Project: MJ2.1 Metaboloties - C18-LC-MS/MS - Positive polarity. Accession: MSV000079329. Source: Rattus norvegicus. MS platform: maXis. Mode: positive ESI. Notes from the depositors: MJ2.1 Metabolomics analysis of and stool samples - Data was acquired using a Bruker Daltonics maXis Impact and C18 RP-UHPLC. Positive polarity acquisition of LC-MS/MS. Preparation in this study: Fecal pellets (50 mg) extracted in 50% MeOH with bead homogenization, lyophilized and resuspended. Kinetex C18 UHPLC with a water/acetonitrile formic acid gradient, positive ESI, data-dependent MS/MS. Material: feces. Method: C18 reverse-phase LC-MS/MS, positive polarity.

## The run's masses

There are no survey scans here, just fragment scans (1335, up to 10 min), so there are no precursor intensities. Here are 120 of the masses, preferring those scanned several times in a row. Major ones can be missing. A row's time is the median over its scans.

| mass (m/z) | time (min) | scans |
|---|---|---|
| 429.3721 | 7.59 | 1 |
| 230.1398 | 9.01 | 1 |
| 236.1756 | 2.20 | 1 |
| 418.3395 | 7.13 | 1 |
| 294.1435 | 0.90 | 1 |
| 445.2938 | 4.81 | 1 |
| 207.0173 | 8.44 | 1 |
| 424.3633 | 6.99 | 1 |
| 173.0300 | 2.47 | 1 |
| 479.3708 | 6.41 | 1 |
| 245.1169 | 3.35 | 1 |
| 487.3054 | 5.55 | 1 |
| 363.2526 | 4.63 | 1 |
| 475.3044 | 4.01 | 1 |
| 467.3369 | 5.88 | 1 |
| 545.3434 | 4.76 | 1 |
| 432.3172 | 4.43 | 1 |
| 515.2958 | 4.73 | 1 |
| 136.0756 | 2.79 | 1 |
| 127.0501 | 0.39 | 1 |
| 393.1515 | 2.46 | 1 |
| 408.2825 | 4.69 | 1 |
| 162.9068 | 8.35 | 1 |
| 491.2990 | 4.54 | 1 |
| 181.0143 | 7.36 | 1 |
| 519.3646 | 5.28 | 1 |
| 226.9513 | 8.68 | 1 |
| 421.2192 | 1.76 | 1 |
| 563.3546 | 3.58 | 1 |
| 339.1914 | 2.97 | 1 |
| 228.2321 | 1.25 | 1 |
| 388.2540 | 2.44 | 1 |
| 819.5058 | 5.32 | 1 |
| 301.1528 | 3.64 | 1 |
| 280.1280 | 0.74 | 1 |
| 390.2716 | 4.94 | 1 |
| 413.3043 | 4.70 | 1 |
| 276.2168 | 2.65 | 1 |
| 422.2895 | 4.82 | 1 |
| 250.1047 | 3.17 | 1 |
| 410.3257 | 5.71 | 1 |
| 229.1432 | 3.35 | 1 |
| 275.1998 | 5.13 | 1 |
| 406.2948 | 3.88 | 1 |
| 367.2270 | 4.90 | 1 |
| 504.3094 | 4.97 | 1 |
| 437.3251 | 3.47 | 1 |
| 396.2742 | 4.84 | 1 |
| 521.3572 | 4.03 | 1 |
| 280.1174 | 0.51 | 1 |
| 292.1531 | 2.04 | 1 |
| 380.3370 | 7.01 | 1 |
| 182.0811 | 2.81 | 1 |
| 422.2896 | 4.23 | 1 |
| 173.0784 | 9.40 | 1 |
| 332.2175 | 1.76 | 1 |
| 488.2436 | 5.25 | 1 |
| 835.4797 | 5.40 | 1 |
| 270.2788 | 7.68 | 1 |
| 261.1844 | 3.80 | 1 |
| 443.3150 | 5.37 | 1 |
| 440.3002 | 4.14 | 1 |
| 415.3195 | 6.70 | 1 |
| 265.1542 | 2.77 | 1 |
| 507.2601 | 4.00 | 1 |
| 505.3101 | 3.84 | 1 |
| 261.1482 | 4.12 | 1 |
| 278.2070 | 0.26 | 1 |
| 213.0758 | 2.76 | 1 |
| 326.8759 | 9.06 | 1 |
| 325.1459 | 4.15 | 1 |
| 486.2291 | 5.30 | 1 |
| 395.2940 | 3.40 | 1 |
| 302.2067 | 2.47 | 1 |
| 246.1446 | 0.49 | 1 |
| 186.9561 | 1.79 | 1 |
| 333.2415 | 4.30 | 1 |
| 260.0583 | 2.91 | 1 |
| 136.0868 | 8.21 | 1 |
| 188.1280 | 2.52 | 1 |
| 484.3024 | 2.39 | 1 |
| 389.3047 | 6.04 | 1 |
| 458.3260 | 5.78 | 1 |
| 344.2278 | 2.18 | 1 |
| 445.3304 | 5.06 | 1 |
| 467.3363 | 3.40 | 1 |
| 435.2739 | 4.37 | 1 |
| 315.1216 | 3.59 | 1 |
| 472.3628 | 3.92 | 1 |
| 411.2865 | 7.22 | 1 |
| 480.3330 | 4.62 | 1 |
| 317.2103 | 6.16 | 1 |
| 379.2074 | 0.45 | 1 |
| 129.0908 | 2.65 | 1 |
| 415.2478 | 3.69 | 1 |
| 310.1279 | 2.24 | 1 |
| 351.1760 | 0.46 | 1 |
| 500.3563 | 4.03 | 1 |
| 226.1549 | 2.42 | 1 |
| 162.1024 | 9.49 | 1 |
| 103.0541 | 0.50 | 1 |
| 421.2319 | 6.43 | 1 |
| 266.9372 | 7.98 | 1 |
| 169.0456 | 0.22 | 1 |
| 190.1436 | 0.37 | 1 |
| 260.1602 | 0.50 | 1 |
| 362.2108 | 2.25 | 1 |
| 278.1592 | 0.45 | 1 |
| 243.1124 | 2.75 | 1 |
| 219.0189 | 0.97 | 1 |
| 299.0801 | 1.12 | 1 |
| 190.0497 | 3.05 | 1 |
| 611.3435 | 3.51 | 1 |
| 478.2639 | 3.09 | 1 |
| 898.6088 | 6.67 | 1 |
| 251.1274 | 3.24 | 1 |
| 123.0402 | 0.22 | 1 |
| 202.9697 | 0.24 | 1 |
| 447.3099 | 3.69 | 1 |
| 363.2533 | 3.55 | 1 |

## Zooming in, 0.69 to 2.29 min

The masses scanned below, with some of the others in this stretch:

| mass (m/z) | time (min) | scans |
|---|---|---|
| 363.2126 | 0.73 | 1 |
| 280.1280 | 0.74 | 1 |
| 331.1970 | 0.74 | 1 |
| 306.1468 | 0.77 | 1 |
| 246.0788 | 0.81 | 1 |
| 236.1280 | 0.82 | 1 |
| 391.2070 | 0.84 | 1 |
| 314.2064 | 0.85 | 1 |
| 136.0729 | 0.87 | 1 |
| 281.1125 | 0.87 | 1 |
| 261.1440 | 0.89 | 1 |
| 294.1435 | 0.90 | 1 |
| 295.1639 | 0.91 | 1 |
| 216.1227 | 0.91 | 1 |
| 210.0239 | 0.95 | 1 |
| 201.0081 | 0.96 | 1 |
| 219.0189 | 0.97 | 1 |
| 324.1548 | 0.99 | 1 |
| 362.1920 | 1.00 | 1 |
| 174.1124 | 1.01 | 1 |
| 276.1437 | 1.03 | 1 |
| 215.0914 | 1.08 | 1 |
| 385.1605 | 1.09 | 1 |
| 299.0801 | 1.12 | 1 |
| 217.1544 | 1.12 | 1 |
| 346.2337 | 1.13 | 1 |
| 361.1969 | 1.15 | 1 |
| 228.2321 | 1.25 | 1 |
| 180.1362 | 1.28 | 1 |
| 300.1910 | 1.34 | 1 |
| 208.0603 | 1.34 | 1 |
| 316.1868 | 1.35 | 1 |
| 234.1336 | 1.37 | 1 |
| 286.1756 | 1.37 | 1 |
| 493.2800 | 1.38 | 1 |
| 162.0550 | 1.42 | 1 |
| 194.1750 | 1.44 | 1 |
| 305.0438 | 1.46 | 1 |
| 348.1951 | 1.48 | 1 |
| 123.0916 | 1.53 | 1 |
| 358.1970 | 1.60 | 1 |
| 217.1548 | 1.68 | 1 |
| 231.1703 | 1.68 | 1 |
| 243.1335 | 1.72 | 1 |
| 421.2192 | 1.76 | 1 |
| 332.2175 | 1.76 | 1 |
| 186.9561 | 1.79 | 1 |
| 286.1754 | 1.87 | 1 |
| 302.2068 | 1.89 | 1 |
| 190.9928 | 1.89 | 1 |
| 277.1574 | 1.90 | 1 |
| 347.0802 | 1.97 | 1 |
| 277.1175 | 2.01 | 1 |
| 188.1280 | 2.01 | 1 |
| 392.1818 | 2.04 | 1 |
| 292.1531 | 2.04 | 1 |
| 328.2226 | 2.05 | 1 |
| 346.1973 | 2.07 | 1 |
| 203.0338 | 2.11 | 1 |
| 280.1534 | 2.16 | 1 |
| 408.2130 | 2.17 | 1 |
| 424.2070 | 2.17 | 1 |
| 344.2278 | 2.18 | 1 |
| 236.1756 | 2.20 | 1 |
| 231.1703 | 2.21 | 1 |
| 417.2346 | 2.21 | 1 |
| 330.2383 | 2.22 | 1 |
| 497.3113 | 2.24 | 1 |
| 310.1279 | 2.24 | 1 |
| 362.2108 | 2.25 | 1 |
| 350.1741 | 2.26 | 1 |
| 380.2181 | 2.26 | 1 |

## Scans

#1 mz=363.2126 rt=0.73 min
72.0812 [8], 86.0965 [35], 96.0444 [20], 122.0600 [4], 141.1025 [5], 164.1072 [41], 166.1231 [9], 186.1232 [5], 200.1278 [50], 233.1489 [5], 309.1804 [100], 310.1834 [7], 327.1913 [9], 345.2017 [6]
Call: C16H31N2O7+; most likely C16H30N2O7 as [M+H]+. No structure assigned.

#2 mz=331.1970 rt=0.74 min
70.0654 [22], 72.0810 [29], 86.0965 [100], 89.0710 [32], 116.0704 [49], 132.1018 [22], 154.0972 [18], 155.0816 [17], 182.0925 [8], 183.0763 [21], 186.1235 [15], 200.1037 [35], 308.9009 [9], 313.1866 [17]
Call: C14H27N4O5+; most likely C14H26N4O5 as [M+H]+. No structure assigned.

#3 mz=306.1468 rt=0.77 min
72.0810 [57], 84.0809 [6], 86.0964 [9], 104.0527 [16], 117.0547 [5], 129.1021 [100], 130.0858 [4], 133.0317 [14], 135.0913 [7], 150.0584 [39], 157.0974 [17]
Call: C12H24N3O4S+; most likely C12H23N3O4S as [M+H]+. No structure assigned. Likely class: Carboxylic acids and derivatives.
Structure candidates for C12H23N3O4S [M+H]+, most likely first: Val-Gly-Met, CSCCC(NC(=O)CNC(=O)C(N)C(C)C)C(=O)O (0.23); Gly-Val-Met, CSCCC(NC(=O)C(NC(=O)CN)C(C)C)C(=O)O (0.10); not listed (0.67)

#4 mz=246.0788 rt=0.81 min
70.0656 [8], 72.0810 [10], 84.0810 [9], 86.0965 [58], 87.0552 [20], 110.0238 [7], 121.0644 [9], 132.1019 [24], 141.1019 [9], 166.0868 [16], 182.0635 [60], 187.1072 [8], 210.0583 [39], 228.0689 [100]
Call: C10H16NO4S+; most likely C10H15NO4S as [M+H]+. No structure assigned.

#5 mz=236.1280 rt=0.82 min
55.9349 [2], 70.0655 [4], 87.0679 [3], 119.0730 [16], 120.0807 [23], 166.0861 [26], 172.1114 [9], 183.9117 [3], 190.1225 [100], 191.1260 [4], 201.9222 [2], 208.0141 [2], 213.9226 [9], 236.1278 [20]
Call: C13H18NO3+; most likely C13H17NO3 as [M+H]+. No structure assigned. Likely class: Carboxylic acids and derivatives.
Structure candidates for C13H17NO3 [M+H]+, most likely first: 2-(2-methylpropanoylamino)-3-phenylpropanoic acid, CC(C)C(=O)NC(Cc1ccccc1)C(=O)O (0.08); CC(=O)C(C)NC(Cc1ccccc1)C(=O)O (in silico) (0.06); Phe-C4:0, CCCC(=O)NC(Cc1ccccc1)C(=O)O (0.05); not listed (0.81)

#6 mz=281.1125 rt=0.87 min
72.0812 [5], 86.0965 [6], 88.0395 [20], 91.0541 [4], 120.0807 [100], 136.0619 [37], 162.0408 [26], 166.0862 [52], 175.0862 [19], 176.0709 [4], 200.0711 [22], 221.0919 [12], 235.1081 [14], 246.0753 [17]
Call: [M+H]+ of C13H16N2O5; probably Asp-Phe, NC(CC(=O)O)C(=O)NC(Cc1ccccc1)C(=O)O or a near isomer. Likely class: Carboxylic acids and derivatives.

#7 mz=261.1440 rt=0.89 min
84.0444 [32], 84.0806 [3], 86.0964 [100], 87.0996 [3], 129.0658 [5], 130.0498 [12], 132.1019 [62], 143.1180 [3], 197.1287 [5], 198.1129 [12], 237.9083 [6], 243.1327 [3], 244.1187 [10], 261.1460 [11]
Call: [M+H]+ of gamma-Glutamylleucine (C11H20N2O5); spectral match. CC(C)CC(N=C(O)CCC(N)C(=O)O)C(=O)O Stereochemistry is not determined. Compound class: Organic acids and derivatives / Carboxylic acids and derivatives.

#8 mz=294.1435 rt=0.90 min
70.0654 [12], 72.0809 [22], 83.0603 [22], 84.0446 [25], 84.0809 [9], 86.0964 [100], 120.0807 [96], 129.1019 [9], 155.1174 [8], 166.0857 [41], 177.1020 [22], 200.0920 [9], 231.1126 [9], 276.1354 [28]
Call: Tentatively Gln-Phe, NC(=O)CCC(N)C(=O)NC(Cc1ccccc1)C(=O)O or a related isomer (C14H19N3O4, [M+H]+). Likely class: Carboxylic acids and derivatives.
Structure candidates for C14H19N3O4 [M+H]+, most likely first: Gln-Phe, NC(=O)CCC(N)C(=O)NC(Cc1ccccc1)C(=O)O (0.42); Phe-Gln, NC(=O)CCC(NC(=O)C(N)Cc1ccccc1)C(=O)O (0.03); not listed (0.55)

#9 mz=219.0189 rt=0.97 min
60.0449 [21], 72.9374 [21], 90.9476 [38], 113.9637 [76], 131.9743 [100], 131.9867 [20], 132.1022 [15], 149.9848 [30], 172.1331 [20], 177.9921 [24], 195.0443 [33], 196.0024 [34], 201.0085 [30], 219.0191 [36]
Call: Reads as iron adduct ion (FeC6H13NO4+).

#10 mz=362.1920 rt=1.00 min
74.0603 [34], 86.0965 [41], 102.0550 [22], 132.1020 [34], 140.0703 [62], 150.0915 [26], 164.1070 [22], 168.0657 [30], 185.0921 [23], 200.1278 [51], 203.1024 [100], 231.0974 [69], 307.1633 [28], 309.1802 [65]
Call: C15H28N3O7+; most likely C15H27N3O7 as [M+H]+. No structure assigned.
Structure candidates for C15H27N3O7 [M+H]+, most likely first: Thr-Glu-Leu, CC(C)CC(NC(=O)C(CCC(=O)O)NC(=O)C(N)C(C)O)C(=O)O (0.06); Thr-Glu-Ile, CCC(C)C(NC(=O)C(CCC(=O)O)NC(=O)C(N)C(C)O)C(=O)O (0.05); not listed (0.89)

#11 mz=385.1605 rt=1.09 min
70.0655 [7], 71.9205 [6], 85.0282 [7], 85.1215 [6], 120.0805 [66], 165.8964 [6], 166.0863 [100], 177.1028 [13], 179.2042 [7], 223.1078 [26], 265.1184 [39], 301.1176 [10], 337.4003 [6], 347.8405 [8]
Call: C17H25N2O8+; most likely C17H24N2O8 as [M+H]+. No structure assigned. Likely class: Carboxylic acids and derivatives.
Structure candidates for C17H24N2O8 [M+H]+, most likely first: O=C(CNC1OC(CO)C(O)C(O)C1O)NC(Cc1ccccc1)C(=O)O (in silico) (0.17); not listed (0.83)

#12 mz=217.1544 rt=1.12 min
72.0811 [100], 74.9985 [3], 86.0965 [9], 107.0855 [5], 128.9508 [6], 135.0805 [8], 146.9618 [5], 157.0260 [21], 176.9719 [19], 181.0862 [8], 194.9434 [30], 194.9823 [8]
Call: C10H21N2O3+; most likely C10H20N2O3 as [M+H]+. No structure assigned. Likely class: Carboxylic acids and derivatives.
Structure candidates for C10H20N2O3 [M+H]+, most likely first: Valylvaline, CC(C)C(N)C(=O)NC(C(=O)O)C(C)C (0.13); not listed (0.87)

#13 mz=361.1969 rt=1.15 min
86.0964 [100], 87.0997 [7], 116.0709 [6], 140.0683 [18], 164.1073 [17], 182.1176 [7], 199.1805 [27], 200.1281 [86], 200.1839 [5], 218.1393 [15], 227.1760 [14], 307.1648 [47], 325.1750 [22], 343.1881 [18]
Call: C16H29N2O7+; most likely C16H28N2O7 as [M+H]+. No structure assigned. Likely class: Carboxylic acids and derivatives.

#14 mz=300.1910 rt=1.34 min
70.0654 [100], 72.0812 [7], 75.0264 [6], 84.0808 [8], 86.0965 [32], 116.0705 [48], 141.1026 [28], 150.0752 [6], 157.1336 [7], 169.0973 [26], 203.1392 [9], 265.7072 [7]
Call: C14H26N3O4+; most likely C14H25N3O4 as [M+H]+. No structure assigned. Likely class: Carboxylic acids and derivatives.
Structure candidates for C14H25N3O4 [M+H]+, most likely first: Ala-Ile-Pro, CCC(C)C(NC(=O)C(C)N)C(=O)N1CCCC1C(=O)O (0.21); Ala-Leu-Pro, CC(C)CC(NC(=O)C(C)N)C(=O)N1CCCC1C(=O)O (0.07); not listed (0.72)

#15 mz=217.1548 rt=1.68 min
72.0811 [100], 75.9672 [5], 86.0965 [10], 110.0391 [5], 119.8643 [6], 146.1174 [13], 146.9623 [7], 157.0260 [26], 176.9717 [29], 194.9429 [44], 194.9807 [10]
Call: C10H21N2O3+; most likely C10H20N2O3 as [M+H]+. No structure assigned. Likely class: Carboxylic acids and derivatives.
Structure candidates for C10H20N2O3 [M+H]+, most likely first: Valylvaline, CC(C)C(N)C(=O)NC(C(=O)O)C(C)C (0.13); not listed (0.87)

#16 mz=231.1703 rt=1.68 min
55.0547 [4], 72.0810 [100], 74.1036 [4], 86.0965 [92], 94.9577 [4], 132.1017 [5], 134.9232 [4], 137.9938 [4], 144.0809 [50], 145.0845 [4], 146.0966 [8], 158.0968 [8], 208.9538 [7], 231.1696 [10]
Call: C11H23N2O3+; most likely C11H22N2O3 as [M+H]+. No structure assigned. Likely class: Carboxylic acids and derivatives.
Structure candidates for C11H22N2O3 [M+H]+, most likely first: Valylleucine, CC(C)CC(NC(=O)C(N)C(C)C)C(=O)O (0.08); ValylIsoleucine, CCC(C)C(NC(=O)C(N)C(C)C)C(=O)O (0.05); not listed (0.87)

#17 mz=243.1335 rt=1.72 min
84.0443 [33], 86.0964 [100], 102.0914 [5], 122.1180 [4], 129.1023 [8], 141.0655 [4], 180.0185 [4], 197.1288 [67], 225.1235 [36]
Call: C11H19N2O4+; most likely C11H18N2O4 as [M+H]+. No structure assigned. Likely class: Carboxylic acids and derivatives.
Structure candidates for C11H18N2O4 [M+H]+, most likely first: 3-(5-butan-2-yl-3,6-dioxopiperazin-2-yl)propanoic acid, CCC(C)C1NC(=O)C(CCC(=O)O)NC1=O (0.07); PyroglutamylIsoleucine, CCC(C)C(NC(=O)C1CCC(=O)N1)C(=O)O (0.06); Pyroglutamylleucine, CC(C)CC(NC(=O)C1CCC(=O)N1)C(=O)O (0.05); not listed (0.82)

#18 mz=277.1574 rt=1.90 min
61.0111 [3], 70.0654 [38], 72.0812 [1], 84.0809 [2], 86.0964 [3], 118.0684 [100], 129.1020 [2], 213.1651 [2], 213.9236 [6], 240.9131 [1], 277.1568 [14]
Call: C12H25N2O3S+; most likely C12H24N2O3S as [M+H]+. No structure assigned. Likely class: Carboxylic acids and derivatives.

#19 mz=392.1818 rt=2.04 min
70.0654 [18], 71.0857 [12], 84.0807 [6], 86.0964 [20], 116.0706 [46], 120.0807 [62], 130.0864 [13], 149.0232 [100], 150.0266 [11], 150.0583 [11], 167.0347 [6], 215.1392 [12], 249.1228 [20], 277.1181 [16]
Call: Ion formula C19H26N3O6+; adduct and structure open. This ion alone may not settle the call.

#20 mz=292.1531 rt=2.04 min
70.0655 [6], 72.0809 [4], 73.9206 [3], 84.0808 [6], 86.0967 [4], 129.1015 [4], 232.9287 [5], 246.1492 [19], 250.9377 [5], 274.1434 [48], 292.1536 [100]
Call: Tentative composition C16H22NO4+.

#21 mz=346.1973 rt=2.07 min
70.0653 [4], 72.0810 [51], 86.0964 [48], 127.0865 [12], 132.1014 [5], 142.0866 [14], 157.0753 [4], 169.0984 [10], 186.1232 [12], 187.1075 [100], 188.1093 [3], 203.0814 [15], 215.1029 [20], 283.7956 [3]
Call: Tentatively Asp-Val-Leu, CC(C)CC(NC(=O)C(NC(=O)C(N)CC(=O)O)C(C)C)C(=O)O or a related isomer (C15H27N3O6, [M+H]+). Likely class: Polypeptides.
Structure candidates for C15H27N3O6 [M+H]+, most likely first: Asp-Val-Leu, CC(C)CC(NC(=O)C(NC(=O)C(N)CC(=O)O)C(C)C)C(=O)O (0.29); Asp-Val-Ile, CCC(C)C(NC(=O)C(NC(=O)C(N)CC(=O)O)C(C)C)C(=O)O (0.12); not listed (0.59)

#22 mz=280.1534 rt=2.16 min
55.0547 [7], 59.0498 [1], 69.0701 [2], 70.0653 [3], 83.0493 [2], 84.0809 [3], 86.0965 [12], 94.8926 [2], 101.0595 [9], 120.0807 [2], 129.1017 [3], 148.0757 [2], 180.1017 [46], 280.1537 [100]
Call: Ion formula C15H22NO4+; adduct and structure open.

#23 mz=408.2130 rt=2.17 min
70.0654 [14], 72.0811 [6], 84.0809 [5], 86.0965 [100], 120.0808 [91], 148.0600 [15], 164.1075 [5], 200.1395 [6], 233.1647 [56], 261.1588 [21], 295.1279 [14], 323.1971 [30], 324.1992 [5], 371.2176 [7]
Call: C20H30N3O6+; most likely C20H29N3O6 as [M+H]+. No structure assigned. Likely class: Polypeptides.
Structure candidates for C20H29N3O6 [M+H]+, most likely first: Leu-Phe-Glu, CC(C)CC(N)C(=O)NC(Cc1ccccc1)C(=O)NC(CCC(=O)O)C(=O)O (0.28); Ile-Phe-Glu, CCC(C)C(N)C(=O)NC(Cc1ccccc1)C(=O)NC(CCC(=O)O)C(=O)O (0.17); not listed (0.55)

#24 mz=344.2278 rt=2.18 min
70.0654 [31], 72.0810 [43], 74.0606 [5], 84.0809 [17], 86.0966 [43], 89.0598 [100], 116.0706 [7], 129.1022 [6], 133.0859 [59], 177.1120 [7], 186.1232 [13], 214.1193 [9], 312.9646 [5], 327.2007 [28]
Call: Ion formula C14H34NO8+; adduct and structure open. Likely class: Organooxygen compounds.

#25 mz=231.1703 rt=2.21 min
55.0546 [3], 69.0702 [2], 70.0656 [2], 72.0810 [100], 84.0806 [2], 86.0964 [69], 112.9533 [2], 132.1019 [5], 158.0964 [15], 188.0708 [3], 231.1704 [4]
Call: Ion formula C11H23N2O3+; adduct and structure open. Likely class: Carboxylic acids and derivatives.

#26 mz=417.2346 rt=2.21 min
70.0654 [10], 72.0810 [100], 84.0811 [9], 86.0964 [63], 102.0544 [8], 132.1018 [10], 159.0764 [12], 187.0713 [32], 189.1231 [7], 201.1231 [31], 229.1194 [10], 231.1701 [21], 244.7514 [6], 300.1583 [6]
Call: C18H33N4O7+; most likely C18H32N4O7 as [M+H]+. No structure assigned.

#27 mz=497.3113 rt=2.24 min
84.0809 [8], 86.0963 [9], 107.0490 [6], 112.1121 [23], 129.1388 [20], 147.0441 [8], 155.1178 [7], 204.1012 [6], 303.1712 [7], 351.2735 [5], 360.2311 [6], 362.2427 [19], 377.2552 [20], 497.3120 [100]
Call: C28H41N4O4+; most likely C28H40N4O4 as [M+H]+. No structure assigned.
Structure candidates for C28H40N4O4 [M+H]+, most likely first: O=C1CC(c2ccc(O)cc2)NCCCNCCCCN(C(=O)CCc2ccc(O)cc2)CCCN1 (in silico) (0.20); not listed (0.80)

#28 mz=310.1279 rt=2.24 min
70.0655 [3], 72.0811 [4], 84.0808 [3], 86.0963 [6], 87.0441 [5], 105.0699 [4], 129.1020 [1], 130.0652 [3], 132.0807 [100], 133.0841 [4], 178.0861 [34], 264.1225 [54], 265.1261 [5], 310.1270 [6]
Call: Formula C15H19NO6 ([M+H]+), rings plus double bonds: 7. No structure assigned.

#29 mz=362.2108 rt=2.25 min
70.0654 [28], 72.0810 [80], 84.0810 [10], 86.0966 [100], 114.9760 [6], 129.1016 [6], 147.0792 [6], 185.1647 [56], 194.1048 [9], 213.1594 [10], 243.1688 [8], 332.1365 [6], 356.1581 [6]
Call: C16H32N3O4S+; most likely C16H31N3O4S as [M+H]+. No structure assigned. Likely class: Polypeptides.
Structure candidates for C16H31N3O4S [M+H]+, most likely first: Ile-Val-Met, CCC(C)C(N)C(=O)NC(C(=O)NC(CCSC)C(=O)O)C(C)C (0.19); Leu-Val-Met, CSCCC(NC(=O)C(NC(=O)C(N)CC(C)C)C(C)C)C(=O)O (0.05); Val-Ile-Met, CCC(C)C(NC(=O)C(N)C(C)C)C(=O)NC(CCSC)C(=O)O (0.04); not listed (0.72)

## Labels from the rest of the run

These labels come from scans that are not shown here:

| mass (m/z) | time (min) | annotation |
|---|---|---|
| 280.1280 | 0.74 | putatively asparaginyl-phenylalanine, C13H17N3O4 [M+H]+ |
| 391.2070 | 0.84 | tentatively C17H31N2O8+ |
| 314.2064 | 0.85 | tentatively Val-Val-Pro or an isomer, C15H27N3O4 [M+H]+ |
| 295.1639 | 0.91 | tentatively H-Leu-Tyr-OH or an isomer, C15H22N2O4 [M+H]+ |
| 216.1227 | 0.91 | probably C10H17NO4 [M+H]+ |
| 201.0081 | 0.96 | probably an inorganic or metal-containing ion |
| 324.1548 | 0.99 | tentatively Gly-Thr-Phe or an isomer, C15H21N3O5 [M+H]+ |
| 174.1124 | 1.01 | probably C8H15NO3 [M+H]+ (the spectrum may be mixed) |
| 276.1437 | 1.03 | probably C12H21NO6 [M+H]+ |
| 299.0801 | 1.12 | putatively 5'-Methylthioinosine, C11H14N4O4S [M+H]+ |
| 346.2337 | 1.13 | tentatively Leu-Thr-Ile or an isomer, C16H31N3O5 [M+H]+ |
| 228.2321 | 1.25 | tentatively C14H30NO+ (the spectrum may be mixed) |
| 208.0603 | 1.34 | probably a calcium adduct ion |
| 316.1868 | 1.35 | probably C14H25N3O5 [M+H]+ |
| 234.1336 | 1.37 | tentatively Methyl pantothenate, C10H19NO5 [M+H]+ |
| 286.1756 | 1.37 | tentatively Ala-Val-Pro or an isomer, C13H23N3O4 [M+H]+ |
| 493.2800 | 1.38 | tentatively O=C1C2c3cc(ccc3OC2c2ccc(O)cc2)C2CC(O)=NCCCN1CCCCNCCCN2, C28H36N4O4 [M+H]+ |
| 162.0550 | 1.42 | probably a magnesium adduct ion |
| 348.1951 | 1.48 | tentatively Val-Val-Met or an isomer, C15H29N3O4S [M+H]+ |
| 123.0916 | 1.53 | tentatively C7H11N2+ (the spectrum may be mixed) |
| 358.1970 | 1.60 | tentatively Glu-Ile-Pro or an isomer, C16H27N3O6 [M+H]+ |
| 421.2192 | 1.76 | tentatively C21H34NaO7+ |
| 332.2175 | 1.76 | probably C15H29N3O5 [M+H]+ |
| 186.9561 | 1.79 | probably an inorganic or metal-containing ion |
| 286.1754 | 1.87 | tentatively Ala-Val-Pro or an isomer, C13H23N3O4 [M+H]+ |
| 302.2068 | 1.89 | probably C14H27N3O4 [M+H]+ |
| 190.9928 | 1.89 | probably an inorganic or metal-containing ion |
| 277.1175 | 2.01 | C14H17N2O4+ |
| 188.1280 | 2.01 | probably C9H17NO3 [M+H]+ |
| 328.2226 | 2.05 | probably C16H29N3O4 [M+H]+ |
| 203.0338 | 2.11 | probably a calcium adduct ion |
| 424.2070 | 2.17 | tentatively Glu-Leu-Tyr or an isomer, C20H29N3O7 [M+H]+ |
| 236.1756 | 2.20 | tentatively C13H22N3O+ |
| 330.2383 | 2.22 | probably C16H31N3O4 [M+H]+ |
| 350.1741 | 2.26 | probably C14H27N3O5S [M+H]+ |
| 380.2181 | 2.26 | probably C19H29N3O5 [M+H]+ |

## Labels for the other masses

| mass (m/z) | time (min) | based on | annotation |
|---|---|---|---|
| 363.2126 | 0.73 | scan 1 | probably C16H30N2O7 [M+H]+ |
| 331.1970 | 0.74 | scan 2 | probably C14H26N4O5 [M+H]+ |
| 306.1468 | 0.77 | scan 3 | probably C12H23N3O4S [M+H]+ |
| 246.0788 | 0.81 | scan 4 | probably C10H15NO4S [M+H]+ |
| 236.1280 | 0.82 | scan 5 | probably C13H17NO3 [M+H]+ |
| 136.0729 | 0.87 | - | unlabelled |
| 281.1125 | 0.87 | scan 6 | likely Asp-Phe or an isomer, C13H16N2O5 [M+H]+ |
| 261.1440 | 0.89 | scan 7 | putatively gamma-Glutamylleucine or an isomer, C11H20N2O5 [M+H]+ |
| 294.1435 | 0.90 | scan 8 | tentatively Gln-Phe or an isomer, C14H19N3O4 [M+H]+ |
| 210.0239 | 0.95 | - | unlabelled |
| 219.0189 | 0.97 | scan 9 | probably an iron adduct ion |
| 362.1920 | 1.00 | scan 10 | probably C15H27N3O7 [M+H]+ |
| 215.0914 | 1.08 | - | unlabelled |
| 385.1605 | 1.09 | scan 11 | probably C17H24N2O8 [M+H]+ |
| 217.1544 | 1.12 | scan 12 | probably C10H20N2O3 [M+H]+ |
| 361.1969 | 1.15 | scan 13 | probably C16H28N2O7 [M+H]+ |
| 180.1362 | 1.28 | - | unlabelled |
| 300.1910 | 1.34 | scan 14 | probably C14H25N3O4 [M+H]+ |
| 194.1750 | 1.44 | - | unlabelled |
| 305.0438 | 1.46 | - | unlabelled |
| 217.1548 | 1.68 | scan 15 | probably C10H20N2O3 [M+H]+ |
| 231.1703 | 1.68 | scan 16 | probably C11H22N2O3 [M+H]+ |
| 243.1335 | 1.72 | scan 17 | probably C11H18N2O4 [M+H]+ |
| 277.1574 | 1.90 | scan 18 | probably C12H24N2O3S [M+H]+ |
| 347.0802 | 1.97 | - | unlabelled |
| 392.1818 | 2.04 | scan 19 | probably C19H26N3O6+ |
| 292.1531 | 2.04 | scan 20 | tentatively C16H22NO4+ |
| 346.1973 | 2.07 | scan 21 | tentatively Asp-Val-Leu or an isomer, C15H27N3O6 [M+H]+ |
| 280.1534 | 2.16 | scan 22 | C15H22NO4+ |
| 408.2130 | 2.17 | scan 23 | probably C20H29N3O6 [M+H]+ |
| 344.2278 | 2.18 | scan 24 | C14H34NO8+ |
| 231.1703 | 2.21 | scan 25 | C11H23N2O3+ |
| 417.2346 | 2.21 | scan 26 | probably C18H32N4O7 [M+H]+ |
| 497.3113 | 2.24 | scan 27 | probably C28H40N4O4 [M+H]+ |
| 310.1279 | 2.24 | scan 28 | probably C15H19NO6 [M+H]+ |
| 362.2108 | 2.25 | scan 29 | probably C16H31N3O4S [M+H]+ |